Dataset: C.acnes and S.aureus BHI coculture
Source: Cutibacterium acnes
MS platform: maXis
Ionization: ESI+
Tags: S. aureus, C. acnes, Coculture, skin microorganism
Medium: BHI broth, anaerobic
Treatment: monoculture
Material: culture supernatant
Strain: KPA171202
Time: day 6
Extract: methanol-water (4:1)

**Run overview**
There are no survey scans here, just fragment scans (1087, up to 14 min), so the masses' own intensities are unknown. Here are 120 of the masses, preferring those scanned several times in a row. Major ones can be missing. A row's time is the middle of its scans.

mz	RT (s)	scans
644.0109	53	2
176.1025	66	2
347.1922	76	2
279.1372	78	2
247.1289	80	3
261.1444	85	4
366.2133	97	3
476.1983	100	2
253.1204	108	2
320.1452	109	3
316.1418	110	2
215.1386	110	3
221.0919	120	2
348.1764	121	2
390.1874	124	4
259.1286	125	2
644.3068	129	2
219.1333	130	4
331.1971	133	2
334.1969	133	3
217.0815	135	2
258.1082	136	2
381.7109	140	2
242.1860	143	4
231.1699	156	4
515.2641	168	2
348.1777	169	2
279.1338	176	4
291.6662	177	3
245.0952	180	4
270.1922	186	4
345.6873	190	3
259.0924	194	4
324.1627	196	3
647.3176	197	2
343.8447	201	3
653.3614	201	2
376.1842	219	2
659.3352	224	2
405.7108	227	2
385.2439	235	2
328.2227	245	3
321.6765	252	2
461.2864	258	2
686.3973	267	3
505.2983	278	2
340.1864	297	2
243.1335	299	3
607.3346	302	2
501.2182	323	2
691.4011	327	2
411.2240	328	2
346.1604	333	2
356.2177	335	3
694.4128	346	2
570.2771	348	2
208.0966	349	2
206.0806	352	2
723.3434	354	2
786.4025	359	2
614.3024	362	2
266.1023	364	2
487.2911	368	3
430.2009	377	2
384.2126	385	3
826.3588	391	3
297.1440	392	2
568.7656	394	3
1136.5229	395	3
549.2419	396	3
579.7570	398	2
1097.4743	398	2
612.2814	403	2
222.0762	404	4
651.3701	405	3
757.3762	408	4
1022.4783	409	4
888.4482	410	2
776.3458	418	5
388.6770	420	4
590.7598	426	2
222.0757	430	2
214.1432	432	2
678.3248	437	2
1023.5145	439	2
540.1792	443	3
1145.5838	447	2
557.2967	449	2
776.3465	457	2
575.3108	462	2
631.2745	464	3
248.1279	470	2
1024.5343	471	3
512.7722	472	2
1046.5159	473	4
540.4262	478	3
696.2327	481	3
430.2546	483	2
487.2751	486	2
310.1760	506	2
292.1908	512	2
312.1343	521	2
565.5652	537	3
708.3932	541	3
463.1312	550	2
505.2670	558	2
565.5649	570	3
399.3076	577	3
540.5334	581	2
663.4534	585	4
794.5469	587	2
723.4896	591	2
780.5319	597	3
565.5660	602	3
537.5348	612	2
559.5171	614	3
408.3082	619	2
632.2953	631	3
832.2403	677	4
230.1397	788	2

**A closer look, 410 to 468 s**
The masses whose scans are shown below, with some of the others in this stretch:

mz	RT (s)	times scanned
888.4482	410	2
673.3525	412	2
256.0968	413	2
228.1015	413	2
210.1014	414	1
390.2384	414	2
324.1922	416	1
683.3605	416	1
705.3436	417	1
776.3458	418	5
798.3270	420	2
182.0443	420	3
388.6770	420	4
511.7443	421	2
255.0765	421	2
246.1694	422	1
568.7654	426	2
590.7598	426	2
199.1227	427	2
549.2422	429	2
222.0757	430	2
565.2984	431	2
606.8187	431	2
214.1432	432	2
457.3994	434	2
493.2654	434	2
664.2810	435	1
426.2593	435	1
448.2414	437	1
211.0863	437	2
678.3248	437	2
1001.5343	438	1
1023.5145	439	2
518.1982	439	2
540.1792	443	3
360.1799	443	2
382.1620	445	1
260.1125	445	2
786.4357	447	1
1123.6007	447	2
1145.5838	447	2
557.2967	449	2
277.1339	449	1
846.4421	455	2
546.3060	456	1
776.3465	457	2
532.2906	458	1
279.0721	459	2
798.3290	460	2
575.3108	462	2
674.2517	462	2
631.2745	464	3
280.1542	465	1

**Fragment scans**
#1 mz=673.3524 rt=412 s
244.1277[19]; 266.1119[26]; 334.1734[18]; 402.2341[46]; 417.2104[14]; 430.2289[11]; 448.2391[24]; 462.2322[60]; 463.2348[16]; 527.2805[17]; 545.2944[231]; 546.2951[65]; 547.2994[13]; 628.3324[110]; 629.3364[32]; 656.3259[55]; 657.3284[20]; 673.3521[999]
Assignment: C31H50N6NaO9+; most likely C31H50N6O9 as [M+Na]+. No structure assigned. Confidence 0.78.
Annotated peaks: 244.1277 C10H18N3O4+; 266.1119 C12H16N3O4+; 656.3259 C31H47N5NaO9+ loss of NH3; 673.3521 C31H50N6NaO9+ precursor

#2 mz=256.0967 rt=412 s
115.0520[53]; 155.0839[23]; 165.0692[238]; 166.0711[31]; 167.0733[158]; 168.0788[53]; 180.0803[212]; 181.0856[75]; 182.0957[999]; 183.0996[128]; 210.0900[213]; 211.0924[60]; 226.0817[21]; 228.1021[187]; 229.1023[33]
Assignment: Tentative formulas, best first: C15H14NO3+, score 0.91. If right, neutral C15H13NO3, [M+H]+. Assuming C15H14NO3+: assigned ions: 210.0900 C14H12NO+, 182.0957 C13H12N+, 180.0803 C13H10N+, 165.0692 C13H9+. Neutral losses: CO to 228.1021, CH2O2 to 210.0900, C2H2O3 to 182.0957.

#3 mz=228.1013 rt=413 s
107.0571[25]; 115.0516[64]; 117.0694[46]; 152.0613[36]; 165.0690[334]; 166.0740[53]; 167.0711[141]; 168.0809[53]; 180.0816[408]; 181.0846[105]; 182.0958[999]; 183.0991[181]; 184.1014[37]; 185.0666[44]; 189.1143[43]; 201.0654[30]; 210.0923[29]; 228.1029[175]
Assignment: C14H14NO2+; most likely C14H13NO2 as [M+H]+. No structure assigned. This scan alone may not settle the call. Confidence 0.91.
Possible structures for C14H13NO2 [M+H]+ (probability): 2-(2-anilinophenyl)acetic acid, O=C(O)Cc1ccccc1Nc1ccccc1, p=0.38; 1,2,3,4-tetrahydrobenzo[f]quinoline-3-carboxylic acid, O=C(O)C1CCc2c(ccc3ccccc23)N1, p=0.05; something else, p=0.57
Annotated peaks: 117.0694 C9H9+; 165.0690 C13H9+ loss of CH5NO2; 168.0809 C12H10N+ loss of C2H4O2; 182.0958 C13H12N+ loss of CH2O2; 228.1029 C14H14NO2+ precursor

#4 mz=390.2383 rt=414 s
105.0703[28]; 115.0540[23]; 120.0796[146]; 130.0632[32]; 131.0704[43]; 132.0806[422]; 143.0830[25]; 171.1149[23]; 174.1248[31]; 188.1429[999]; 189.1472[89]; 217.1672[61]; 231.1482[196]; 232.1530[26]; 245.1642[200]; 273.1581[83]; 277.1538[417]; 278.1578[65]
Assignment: Tentative composition C21H32N3O4+. Confidence 0.78.
Annotated peaks: 120.0796 C8H10N+; 131.0704 C6H11O3+; 132.0806 C9H10N+; 188.1429 C13H18N+; 231.1482 C14H19N2O+; 245.1642 C15H21N2O+; 273.1581 C16H21N2O2+; 277.1538 C15H21N2O3+

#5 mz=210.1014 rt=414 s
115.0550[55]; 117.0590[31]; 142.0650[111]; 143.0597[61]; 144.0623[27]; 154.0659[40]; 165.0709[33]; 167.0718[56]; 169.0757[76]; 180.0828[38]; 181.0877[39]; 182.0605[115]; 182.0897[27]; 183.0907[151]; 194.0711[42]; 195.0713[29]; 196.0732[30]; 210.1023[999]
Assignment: Probably not a sample metabolite as such: calcium adduct ion, CaC7H19N2ONa+. Confidence 0.52.

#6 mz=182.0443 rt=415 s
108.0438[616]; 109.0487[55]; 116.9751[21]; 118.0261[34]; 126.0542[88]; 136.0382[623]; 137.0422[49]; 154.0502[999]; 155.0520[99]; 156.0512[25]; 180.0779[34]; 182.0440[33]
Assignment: Tentative composition C8H8NO4+. This spectrum alone may not be enough to confirm it. Confidence 0.81.
Annotated peaks: 108.0438 C6H6NO+ loss of C2H2O3; 126.0542 C6H8NO2+ loss of C2O2; 136.0382 C7H6NO2+ loss of CH2O2; 154.0502 C7H8NO3+ loss of CO; 182.0440 C8H8NO4+ precursor

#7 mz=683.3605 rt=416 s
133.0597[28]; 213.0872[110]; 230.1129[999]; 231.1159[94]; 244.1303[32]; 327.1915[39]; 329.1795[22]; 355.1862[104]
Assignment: Unassigned.

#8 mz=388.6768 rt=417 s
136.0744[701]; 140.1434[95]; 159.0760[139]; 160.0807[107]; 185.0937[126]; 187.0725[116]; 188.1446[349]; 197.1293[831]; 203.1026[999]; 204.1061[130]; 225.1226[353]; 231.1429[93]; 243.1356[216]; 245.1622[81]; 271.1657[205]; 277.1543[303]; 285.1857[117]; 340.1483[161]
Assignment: Low-mass fragments fit 159.0760 C6H11N2O3+, 140.1434 C9H18N+.

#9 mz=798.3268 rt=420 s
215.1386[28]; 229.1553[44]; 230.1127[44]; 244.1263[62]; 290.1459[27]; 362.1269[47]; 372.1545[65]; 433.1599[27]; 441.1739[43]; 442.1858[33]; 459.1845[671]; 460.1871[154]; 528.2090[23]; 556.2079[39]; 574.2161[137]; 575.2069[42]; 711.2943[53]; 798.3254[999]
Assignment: C35H49N7NaO13+; most likely C35H49N7O13 as [M+Na]+. No structure assigned. This ion alone may not settle the call. Confidence 0.86.
Annotated peaks: 215.1386 C10H19N2O3+; 229.1553 C14H22NaO+; 230.1127 C9H16N3O4+; 798.3254 C35H49N7NaO13+ precursor

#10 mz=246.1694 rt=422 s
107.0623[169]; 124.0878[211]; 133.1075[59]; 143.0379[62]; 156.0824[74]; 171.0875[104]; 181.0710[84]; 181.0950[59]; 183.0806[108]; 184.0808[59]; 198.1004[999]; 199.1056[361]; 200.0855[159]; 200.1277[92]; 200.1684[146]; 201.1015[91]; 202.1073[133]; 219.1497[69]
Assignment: Tentative composition C12H24NO4+. Much of the strong signal is not assigned to this ion.

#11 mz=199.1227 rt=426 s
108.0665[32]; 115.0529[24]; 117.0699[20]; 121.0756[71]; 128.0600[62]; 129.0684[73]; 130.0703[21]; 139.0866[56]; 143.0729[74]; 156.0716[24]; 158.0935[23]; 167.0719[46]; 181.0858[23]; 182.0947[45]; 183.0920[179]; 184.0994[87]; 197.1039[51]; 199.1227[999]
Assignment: Tentative composition C13H15N2+. This scan alone may not settle the call.

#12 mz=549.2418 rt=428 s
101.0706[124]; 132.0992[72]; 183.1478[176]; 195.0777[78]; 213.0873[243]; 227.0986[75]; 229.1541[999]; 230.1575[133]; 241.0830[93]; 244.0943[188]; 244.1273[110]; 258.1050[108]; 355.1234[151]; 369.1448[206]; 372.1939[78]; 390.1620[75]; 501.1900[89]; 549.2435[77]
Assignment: Low-mass fragments fit 101.0706 C4H9N2O+.

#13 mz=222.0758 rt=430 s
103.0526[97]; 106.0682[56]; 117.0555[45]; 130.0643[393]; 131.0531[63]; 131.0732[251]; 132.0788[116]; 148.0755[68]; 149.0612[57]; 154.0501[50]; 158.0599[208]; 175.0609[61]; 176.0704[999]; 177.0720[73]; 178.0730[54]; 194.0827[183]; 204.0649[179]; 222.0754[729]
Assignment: Tentative composition C11H12NO4+. This spectrum alone may not be enough to confirm it. Confidence 0.78.
Annotated peaks: 130.0643 C9H8N+ loss of C2H4O4; 131.0732 C9H9N+•; 148.0755 C9H10NO+ loss of C2H2O3; 154.0501 C7H8NO3+ loss of C4H4O; 158.0599 C10H8NO+ loss of CH2O2 + H2O; 176.0704 C10H10NO2+ loss of CH2O2; 204.0649 C11H10NO3+ loss of H2O; 222.0754 C11H12NO4+ precursor

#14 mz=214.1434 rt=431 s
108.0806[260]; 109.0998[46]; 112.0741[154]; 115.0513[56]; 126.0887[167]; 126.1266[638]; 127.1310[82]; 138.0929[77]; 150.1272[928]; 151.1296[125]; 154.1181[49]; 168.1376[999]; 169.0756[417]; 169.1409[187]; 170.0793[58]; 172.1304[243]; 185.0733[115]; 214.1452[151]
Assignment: Tentative composition C11H20NO3+. This spectrum alone may not be enough to confirm it. Confidence 0.70.
Possible structures for C11H19NO3 [M+H]+ (probability): 4-methyl-2-[[(Z)-4-oxopent-2-en-2-yl]amino]pentanoic acid, CC(=O)C=C(C)NC(CC(C)C)C(=O)O, p=0.33; 2-acetamido-3-propylhex-2-enoic acid, CCCC(CCC)=C(NC(C)=O)C(=O)O, p=0.04; something else, p=0.63
Annotated peaks: 108.0806 C7H10N+; 109.0998 C8H13+; 126.1266 C8H16N+ loss of C3H4O3; 150.1272 C10H16N+ loss of CH2O2 + H2O; 168.1376 C10H18NO+ loss of CH2O2; 214.1452 C11H20NO3+ precursor

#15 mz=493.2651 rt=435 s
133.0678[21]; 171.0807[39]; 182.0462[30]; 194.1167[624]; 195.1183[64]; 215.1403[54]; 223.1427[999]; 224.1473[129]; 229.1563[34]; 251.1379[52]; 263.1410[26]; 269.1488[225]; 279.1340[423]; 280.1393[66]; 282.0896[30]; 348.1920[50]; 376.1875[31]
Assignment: C24H37N4O7+; most likely C24H36N4O7 as [M+H]+. No structure assigned. Confidence 0.84.
Annotated peaks: 194.1167 C11H16NO2+; 223.1427 C12H19N2O2+; 251.1379 C13H19N2O3+; 269.1488 C13H21N2O4+

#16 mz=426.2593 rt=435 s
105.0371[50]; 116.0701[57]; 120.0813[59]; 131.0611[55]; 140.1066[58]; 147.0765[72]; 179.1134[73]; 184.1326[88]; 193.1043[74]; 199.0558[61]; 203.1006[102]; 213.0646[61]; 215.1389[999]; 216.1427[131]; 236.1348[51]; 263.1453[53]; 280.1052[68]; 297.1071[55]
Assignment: Low-mass fragments fit 140.1066 C8H14NO+, 116.0701 C5H10NO2+.

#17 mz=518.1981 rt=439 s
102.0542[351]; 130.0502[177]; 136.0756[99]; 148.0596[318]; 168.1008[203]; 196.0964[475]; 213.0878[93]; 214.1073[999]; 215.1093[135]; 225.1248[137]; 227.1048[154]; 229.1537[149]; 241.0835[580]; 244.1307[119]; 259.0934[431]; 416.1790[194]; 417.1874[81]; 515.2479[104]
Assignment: Tentative composition C21H32N3O12+. Confidence 0.72.
Possible structures for C21H31N3O12 [M+H]+ (probability): CCC(C)C(NC(=O)C(=O)CCC(=O)O)C(=O)NC(CCC(=O)O)C(=O)NC(CCC(=O)O)C(=O)O (in silico), p=0.05; CC(C)CC(NC(=O)C(=O)CCC(=O)O)C(=O)NC(CCC(=O)O)C(=O)NC(CCC(=O)O)C(=O)O (in silico), p=0.05; something else, p=0.90
Annotated peaks: 102.0542 C4H8NO2+; 130.0502 C5H8NO3+; 136.0756 C8H10NO+; 148.0596 C5H10NO4+; 168.1008 C9H14NO2+; 196.0964 C10H14NO3+; 214.1073 C10H16NO4+; 225.1248 C14H15N3+•; 227.1048 C15H15O2+; 229.1537 C11H21N2O3+; 241.0835 C13H11N3O2+•; 259.0934 C13H13N3O3+•

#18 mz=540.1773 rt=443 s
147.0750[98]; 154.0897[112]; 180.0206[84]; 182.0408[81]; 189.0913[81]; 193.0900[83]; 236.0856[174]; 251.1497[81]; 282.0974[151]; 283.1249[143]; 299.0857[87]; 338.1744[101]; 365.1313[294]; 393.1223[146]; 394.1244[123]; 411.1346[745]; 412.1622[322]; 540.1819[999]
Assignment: Neutral losses: C5H7NO3 to 411.1346. Low-mass fragments fit 147.0750 C5H11N2O3+.

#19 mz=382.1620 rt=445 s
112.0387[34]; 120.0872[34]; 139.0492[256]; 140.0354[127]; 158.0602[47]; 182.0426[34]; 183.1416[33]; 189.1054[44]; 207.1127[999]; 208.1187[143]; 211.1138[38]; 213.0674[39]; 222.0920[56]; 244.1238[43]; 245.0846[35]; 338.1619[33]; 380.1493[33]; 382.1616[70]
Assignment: C20H25NNaO5+; most likely C20H25NO5 as [M+Na]+. No structure assigned. This ion alone may not settle the call. Confidence 0.84.
Annotated peaks: 158.0602 C10H8NO+; 382.1616 C20H25NNaO5+ precursor

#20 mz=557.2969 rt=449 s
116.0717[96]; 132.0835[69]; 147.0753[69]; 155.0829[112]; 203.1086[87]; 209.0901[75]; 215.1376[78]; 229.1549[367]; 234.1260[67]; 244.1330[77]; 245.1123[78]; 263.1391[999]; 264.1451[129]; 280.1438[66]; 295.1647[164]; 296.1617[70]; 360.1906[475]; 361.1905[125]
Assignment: Low-mass fragments fit 147.0753 C5H11N2O3+.

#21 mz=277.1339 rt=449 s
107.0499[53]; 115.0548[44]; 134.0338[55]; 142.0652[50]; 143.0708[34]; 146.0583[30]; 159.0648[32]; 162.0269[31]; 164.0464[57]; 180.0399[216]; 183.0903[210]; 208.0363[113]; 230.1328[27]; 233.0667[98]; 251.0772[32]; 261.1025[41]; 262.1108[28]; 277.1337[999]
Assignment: Tentative composition C18H17N2O+. This scan alone may not settle the call.

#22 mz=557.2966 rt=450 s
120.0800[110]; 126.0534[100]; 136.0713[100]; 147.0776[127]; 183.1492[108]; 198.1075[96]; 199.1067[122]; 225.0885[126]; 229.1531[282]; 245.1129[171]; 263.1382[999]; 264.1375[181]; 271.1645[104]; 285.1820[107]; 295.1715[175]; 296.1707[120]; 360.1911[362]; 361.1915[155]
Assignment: Tentative composition C29H41N4O7+. Confidence 0.54.
Annotated peaks: 120.0800 C8H10N+; 136.0713 C3H10N3O3+; 147.0776 C8H9N3+•; 183.1492 C10H19N2O+; 198.1075 C5H16N3O5+; 199.1067 C9H15N2O3+; 225.0885 C13H11N3O+•; 229.1531 C11H21N2O3+; 245.1129 C10H17N2O5+; 263.1382 C14H19N2O3+; 264.1375 C18H18NO+; 271.1645 C13H23N2O4+; 285.1820 C17H23N3O+•; 296.1707 C15H24N2O4+•; 360.1911 C19H26N3O4+

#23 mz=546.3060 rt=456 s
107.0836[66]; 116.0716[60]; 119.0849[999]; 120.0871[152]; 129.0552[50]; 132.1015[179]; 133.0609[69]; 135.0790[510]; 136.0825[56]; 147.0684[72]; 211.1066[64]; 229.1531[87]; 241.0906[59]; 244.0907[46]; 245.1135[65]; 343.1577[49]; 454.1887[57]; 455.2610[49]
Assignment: Low-mass fragments fit 132.1015 C6H14NO2+, 119.0849 C9H11+.

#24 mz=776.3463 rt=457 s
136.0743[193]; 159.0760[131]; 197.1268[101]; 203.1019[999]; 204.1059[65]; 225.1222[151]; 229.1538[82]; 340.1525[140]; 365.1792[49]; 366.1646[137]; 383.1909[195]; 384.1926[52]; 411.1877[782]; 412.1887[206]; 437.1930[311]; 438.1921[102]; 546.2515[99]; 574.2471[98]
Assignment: C35H50N7O13+; most likely C35H49N7O13 as [M+H]+. No structure assigned. Confidence 0.88.
Annotated peaks: 136.0743 C8H10NO+; 159.0760 C6H11N2O3+; 197.1268 C10H17N2O2+; 203.1019 C8H15N2O4+; 225.1222 C11H17N2O3+; 229.1538 C11H21N2O3+; 340.1525 C20H22NO4+

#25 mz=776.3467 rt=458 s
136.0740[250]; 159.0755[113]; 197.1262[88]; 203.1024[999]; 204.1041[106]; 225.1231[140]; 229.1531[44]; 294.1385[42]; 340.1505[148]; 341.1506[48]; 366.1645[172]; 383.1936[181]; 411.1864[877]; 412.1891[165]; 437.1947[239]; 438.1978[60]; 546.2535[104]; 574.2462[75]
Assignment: C35H50N7O13+; most likely C35H49N7O13 as [M+H]+. No structure assigned. Confidence 0.89.
Annotated peaks: 136.0740 C6H8N4+•; 159.0755 C6H11N2O3+; 225.1231 C11H17N2O3+; 229.1531 C11H21N2O3+; 294.1385 C9H20N5O6+; 340.1505 C16H18N7O2+; 411.1864 C18H27N4O7+

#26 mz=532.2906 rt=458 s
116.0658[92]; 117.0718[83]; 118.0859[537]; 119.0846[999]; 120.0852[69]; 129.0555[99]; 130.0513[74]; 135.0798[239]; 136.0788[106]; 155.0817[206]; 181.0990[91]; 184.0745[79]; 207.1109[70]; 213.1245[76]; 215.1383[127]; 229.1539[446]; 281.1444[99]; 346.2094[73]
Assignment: Low-mass fragments fit 135.0798 C9H11O+, 119.0846 C9H11+, 118.0859 C5H12NO2+.

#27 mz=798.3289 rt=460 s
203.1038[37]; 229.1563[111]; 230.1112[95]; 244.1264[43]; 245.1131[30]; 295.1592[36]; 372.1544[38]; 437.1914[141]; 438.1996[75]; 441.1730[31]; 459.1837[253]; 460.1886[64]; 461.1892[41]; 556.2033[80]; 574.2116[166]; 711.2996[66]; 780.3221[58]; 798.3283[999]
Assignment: Appears at about the same time as scan 24, and the two masses fit one molecule, C35H49N7O13, as [M+H]+ there and [M+Na]+ here. That would make the ion C35H49N7NaO13+.
Annotated peaks: 230.1112 C8H13N7Na+; 295.1592 C10H23N4O6+; 798.3283 C35H49N7NaO13+ precursor

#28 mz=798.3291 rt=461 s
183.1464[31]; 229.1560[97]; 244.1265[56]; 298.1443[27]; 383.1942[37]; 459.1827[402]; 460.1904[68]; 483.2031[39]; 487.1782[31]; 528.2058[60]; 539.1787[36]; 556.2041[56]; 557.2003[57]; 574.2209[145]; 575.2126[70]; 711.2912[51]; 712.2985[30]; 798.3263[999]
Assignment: Appears at about the same time as scan 24, and the two masses fit one molecule, C35H49N7O13, as [M+H]+ there and [M+Na]+ here. The ion is then C35H49N7NaO13+.
Annotated peaks: 183.1464 C8H20N2NaO+; 229.1560 C14H22NaO+; 298.1443 C7H20N7O6+; 556.2041 C29H31N3NaO7+; 711.2912 C32H44N6NaO11+ loss of C3H5NO2; 798.3263 C35H49N7NaO13+ precursor

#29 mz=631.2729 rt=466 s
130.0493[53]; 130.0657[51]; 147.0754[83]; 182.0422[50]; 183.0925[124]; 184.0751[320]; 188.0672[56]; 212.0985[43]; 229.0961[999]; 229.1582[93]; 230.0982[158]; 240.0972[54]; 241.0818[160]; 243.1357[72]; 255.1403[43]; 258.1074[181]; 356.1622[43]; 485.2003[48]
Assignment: Low-mass fragments fit 147.0754 C5H11N2O3+, 130.0493 C5H8NO3+.

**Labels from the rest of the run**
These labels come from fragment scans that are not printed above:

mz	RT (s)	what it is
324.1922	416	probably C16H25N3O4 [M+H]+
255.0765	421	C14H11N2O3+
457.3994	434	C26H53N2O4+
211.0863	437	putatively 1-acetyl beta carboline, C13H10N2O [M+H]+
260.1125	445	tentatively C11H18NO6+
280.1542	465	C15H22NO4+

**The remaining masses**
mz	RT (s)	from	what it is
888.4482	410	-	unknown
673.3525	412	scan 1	probably C31H50N6O9 [M+Na]+
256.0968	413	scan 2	unknown
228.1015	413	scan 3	probably C14H13NO2 [M+H]+
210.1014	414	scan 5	probably a calcium adduct ion
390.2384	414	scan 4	tentatively C21H32N3O4+
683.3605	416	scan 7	unknown
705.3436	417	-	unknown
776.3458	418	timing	probably [M+H]+ of the molecule that gives 798.3270 (C35H49N7O13)
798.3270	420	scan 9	probably C35H49N7O13 [M+Na]+
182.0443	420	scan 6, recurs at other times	tentatively C8H8NO4+ (perhaps background, or a peak's tail)
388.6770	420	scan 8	unknown
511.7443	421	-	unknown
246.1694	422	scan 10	tentatively C12H24NO4+ (the spectrum may be mixed)
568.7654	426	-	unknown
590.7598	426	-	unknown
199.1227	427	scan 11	tentatively C13H15N2+
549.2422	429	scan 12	unknown
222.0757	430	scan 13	tentatively C11H12NO4+
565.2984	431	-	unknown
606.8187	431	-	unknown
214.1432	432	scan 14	tentatively C11H20NO3+
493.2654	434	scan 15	probably C24H36N4O7 [M+H]+
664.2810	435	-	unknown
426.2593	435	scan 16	unknown
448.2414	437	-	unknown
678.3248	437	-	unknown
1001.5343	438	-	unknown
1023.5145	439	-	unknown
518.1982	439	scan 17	tentatively C21H32N3O12+
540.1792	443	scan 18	unknown
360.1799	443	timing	probably [M+H]+ of the molecule that gives 382.1620 (C20H25NO5)
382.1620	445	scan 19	probably C20H25NO5 [M+Na]+
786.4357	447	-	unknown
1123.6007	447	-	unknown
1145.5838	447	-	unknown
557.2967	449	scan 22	tentatively C29H41N4O7+
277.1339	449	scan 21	tentatively C18H17N2O+
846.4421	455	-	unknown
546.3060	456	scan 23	unknown
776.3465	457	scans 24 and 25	probably C35H49N7O13 [M+H]+
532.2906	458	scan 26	unknown
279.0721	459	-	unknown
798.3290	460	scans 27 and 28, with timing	probably [M+Na]+ of the molecule that gives 776.3465 (C35H49N7O13)
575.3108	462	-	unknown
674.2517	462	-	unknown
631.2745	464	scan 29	unknown

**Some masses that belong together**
- At 420 s, 2 masses probably come from one molecule, C35H49N7O13: 798.3270 [M+Na]+ and 776.3458 [M+H]+.
- At 445 s, 2 masses probably come from one molecule, C20H25NO5: 382.1620 [M+Na]+ and 360.1799 [M+H]+.
- At 457 s, 2 masses probably come from one molecule, C35H49N7O13: 776.3465 [M+H]+ and 798.3290 [M+Na]+.